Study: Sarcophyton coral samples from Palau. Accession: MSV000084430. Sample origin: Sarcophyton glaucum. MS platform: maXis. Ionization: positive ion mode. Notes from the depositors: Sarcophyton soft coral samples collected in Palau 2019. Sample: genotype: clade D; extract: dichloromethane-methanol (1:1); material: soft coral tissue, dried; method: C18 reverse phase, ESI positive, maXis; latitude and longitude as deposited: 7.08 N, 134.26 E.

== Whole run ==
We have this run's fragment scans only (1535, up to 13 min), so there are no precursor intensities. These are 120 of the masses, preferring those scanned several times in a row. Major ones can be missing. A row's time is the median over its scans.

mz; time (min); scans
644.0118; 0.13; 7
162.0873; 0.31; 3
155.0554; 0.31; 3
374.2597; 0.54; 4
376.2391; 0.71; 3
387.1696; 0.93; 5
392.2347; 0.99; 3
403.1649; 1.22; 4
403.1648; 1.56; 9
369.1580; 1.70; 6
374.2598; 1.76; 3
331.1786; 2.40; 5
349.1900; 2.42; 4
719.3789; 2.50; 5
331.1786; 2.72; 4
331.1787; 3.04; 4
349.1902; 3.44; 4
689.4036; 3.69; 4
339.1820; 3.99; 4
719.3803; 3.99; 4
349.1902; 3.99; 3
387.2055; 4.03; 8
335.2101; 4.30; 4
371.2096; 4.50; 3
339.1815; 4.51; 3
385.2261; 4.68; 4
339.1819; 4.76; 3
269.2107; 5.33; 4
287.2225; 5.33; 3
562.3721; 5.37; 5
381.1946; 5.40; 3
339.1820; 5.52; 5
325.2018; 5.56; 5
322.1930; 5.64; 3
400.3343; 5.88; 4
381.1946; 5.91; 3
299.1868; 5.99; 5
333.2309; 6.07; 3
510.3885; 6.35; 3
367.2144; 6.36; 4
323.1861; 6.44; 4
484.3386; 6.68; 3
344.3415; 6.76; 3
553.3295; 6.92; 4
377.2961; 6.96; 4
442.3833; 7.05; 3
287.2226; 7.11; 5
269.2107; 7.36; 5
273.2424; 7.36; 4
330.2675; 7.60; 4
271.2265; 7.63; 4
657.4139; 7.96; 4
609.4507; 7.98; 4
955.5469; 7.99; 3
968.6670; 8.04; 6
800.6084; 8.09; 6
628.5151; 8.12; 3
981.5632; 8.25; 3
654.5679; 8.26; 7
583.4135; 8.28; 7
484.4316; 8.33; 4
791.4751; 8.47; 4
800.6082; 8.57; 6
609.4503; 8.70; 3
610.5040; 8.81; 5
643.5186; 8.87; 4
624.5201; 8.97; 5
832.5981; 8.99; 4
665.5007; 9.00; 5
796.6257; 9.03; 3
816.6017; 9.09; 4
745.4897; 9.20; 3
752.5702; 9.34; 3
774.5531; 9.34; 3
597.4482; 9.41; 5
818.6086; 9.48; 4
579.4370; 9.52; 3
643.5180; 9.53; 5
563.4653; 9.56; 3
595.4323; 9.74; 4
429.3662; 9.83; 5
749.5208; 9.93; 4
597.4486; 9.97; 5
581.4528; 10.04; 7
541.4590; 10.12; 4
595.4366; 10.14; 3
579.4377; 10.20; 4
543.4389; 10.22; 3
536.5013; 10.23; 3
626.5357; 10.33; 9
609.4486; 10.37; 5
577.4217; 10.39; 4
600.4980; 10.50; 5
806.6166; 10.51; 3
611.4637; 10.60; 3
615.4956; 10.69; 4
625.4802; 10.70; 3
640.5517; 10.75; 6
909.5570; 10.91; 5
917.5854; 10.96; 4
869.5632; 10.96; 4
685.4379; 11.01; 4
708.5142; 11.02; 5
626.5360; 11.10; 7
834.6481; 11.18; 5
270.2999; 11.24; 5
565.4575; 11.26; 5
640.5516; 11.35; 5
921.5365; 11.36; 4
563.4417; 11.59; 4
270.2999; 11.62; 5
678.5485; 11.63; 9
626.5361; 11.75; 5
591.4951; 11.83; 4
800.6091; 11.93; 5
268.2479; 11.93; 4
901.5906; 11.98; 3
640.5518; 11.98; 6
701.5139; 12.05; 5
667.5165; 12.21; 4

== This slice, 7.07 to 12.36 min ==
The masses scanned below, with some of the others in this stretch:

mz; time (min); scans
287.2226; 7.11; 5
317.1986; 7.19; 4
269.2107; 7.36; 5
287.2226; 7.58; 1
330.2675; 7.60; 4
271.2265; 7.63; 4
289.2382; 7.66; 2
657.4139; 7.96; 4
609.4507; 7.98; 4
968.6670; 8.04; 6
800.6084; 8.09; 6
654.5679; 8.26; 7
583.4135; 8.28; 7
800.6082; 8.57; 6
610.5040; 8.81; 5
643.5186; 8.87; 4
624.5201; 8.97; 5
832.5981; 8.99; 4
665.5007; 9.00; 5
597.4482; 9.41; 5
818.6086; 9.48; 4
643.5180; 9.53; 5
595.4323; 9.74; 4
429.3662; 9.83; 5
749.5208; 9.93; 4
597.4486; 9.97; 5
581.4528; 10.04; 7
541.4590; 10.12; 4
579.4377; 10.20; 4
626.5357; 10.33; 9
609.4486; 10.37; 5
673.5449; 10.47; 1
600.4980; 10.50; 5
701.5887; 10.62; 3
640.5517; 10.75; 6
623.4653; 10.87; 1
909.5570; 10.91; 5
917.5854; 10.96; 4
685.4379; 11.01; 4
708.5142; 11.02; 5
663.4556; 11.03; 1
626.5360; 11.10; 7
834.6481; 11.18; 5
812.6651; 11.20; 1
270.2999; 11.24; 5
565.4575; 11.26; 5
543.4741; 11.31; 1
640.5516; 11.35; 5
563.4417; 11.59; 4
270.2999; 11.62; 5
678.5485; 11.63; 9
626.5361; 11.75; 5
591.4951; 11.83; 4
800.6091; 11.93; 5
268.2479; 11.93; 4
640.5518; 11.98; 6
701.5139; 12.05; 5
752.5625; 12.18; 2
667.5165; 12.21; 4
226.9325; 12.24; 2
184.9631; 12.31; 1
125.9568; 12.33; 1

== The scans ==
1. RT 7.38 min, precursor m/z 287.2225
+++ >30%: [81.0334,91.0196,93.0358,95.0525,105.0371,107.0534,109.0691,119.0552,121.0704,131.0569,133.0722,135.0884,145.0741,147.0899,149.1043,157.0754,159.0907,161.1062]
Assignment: By mass alone: 157.0754 C10H9N2+, 81.0334 C5H5O+. Formula: undetermined. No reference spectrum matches.

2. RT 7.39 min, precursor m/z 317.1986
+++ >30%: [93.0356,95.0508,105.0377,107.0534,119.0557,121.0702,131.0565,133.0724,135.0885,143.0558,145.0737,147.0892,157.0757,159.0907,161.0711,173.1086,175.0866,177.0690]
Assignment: By mass alone: 157.0757 C10H9N2+. Formula: undetermined. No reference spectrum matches.

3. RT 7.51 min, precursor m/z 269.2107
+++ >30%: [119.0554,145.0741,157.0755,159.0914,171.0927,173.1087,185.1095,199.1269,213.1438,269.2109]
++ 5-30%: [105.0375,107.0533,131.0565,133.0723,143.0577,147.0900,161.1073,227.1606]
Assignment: Formula: undetermined. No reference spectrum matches.

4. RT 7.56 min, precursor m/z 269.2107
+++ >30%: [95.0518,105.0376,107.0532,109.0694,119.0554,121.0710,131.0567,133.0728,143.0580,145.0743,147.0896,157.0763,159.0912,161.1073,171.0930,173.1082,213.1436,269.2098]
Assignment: Formula: undetermined. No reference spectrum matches.

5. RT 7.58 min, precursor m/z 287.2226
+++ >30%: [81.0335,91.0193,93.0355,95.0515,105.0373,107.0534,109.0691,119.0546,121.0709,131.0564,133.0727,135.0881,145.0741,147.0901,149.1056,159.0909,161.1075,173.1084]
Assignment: By mass alone: 161.1075 C10H13N2+, 81.0335 C5H5O+. Formula: undetermined. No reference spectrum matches.

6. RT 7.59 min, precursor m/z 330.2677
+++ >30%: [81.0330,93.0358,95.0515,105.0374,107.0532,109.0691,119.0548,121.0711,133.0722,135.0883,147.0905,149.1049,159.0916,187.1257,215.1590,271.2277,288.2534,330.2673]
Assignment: Formula: undetermined. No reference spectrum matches.

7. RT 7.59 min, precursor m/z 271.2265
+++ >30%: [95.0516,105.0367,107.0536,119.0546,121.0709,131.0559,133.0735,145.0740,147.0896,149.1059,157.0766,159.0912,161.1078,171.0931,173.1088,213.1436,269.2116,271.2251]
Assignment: Formula: undetermined. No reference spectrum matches.

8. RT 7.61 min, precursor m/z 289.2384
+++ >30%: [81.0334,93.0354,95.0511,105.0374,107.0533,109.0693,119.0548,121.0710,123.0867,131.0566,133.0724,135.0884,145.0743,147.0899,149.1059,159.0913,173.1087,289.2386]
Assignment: By mass alone: 81.0334 C5H5O+. Formula: undetermined. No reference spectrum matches.

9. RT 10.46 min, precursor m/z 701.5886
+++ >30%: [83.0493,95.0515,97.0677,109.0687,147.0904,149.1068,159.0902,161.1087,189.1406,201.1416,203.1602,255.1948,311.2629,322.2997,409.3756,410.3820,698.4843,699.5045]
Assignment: By mass alone: 149.1068 C9H13N2+, 83.0493 C5H7O+. Formula: undetermined. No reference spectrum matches.

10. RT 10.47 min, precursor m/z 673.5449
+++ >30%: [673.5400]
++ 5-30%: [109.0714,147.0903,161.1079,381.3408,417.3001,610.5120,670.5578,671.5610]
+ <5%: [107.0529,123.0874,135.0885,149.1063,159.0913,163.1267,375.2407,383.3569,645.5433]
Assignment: By mass alone: 161.1079 C10H13N2+. Formula: undetermined. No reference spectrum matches.

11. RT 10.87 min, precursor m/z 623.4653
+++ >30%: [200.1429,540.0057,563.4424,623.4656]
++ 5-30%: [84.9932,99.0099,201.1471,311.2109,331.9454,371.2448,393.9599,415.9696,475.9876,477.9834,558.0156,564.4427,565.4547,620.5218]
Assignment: Losses from the precursor: C2H4O2 to 563.4424. Formula: undetermined. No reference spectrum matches.

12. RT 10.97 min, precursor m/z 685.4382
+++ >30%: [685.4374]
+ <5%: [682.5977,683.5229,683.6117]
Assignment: Ion formula probably C42H63NaO4P+. Another ion of the same compound would help confirm this.

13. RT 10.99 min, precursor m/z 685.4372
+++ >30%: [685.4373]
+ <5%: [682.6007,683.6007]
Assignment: Ion formula C42H63NaO4P+; adduct and structure open. Another ion of the same compound would help confirm this.

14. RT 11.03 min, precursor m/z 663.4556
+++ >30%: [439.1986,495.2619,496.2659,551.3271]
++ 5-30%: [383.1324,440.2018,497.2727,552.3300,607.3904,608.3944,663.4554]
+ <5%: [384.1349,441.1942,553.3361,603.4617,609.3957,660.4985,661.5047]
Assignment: Ion formula C42H64O4P+; adduct and structure open. This scan alone may not settle the call.

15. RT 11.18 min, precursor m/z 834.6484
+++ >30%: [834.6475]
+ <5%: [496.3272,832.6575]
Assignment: Tentatively the lipid HexCer 41:2;O3 (C47H89NO9, [M+Na]+). Another ion of the same compound would help confirm this. Estimated probability 0.69.
Assigned peaks: 496.3272 = C27H46NO7+; 834.6475 = C47H89NNaO9+ (precursor)

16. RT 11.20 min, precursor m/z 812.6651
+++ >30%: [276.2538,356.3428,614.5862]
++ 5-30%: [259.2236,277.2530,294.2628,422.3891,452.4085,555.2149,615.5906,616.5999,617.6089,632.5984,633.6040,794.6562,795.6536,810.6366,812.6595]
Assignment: Elutes with scan 15, and together they fit one molecule, C47H89NO9, as [M+Na]+ there and [M+H]+ here. Probably HexCer 41:2;O3, C47H89NO9, as [M+H]+. Estimated probability 0.73.
Assigned peaks: 276.2538 = C15H34NO3+; 277.2530 = C19H33O+; 356.3428 = C26H44+•; 452.4085 = C28H54NO3+; 614.5862 = C41H76NO2+ loss of C6H14O7; 615.5906 = C38H79O5+ loss of C9H11NO4; 632.5984 = C41H78NO3+ loss of C6H12O6; 812.6595 = C47H90NO9+ (precursor)

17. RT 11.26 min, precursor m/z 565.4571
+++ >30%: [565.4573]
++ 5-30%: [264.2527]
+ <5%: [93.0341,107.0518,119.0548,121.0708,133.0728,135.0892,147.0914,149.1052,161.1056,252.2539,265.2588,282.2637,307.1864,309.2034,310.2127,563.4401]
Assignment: Formula: undetermined. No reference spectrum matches.

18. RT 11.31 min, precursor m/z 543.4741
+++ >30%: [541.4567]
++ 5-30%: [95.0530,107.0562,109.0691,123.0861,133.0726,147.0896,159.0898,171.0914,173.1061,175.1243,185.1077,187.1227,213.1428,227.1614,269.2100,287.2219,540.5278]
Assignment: Formula candidates: C31H63N2O5+ 0.14. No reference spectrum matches.

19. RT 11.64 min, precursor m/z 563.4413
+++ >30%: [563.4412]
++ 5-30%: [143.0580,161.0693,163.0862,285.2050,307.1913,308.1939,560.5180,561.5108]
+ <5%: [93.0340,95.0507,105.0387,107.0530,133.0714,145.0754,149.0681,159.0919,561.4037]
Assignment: By mass alone: 93.0340 C6H5O+. Formula: undetermined. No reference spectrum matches.

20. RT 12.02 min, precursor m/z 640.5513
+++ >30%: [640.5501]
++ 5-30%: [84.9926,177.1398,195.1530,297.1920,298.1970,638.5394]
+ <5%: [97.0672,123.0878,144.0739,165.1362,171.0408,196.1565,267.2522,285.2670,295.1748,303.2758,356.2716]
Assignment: Formula: undetermined. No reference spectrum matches.

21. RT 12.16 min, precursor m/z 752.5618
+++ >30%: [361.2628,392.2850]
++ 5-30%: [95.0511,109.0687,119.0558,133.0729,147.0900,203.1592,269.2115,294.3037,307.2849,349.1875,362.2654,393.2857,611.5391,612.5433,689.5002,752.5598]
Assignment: Ion formula probably C43H79NO7P+. This scan alone may not settle the call.

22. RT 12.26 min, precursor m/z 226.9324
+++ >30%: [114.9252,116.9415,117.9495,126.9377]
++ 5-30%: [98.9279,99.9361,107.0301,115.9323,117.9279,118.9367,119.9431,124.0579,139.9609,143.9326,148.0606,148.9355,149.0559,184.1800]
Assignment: Likely inorganic or metal-containing ion. Estimated probability 0.80.

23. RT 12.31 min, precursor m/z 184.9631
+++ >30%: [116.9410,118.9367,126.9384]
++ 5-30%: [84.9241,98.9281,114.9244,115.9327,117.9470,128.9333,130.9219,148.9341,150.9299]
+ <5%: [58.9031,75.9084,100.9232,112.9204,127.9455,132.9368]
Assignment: Likely inorganic or metal-containing ion. Estimated probability 0.80.

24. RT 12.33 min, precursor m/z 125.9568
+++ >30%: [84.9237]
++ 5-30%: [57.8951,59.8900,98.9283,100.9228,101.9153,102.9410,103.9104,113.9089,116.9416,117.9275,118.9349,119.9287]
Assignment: Likely inorganic or metal-containing ion. Estimated probability 0.80.

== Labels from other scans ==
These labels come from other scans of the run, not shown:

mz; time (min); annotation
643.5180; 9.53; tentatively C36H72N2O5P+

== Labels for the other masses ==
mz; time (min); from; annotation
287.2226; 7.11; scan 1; unknown
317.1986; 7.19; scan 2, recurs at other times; unknown (perhaps background, or a peak's tail)
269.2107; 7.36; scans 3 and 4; unknown
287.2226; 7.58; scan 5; unknown
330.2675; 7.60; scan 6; unknown
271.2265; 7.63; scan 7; unknown
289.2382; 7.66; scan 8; unknown
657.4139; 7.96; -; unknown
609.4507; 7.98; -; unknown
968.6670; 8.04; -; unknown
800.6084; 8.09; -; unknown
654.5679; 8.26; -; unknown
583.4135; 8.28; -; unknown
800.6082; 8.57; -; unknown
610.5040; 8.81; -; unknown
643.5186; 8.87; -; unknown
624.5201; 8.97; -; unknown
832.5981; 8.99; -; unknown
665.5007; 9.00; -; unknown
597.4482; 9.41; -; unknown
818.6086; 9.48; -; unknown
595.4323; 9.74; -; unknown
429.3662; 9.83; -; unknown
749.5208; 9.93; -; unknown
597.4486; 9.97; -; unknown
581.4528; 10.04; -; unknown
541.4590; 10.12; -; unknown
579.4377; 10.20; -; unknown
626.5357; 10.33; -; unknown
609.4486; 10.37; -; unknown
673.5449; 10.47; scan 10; unknown
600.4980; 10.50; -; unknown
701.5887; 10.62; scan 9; unknown
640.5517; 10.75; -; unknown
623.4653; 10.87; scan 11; unknown
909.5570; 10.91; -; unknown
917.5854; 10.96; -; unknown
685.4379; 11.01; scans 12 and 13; tentatively C42H63NaO4P+
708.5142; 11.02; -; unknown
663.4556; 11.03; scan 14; probably C42H64O4P+
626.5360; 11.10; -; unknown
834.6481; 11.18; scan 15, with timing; probably [M+Na]+ of the molecule that gives 812.6651 (likely HexCer 41:2;O3)
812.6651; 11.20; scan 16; likely HexCer 41:2;O3, C47H89NO9 [M+H]+
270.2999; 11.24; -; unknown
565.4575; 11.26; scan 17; unknown
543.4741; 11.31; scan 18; unknown
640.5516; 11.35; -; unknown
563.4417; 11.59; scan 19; unknown
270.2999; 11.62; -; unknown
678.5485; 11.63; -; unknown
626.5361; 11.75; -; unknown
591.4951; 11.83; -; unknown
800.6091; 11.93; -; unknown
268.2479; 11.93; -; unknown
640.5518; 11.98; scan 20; unknown
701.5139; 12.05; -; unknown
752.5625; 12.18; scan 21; tentatively C43H79NO7P+
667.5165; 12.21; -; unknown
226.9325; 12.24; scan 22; probably an inorganic or metal-containing ion
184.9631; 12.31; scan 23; probably an inorganic or metal-containing ion
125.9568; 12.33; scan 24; probably an inorganic or metal-containing ion

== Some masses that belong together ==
- At 11.20 min, 2 masses probably come from one molecule, likely HexCer 41:2;O3 (C47H89NO9): 812.6651 [M+H]+ and 834.6481 [M+Na]+.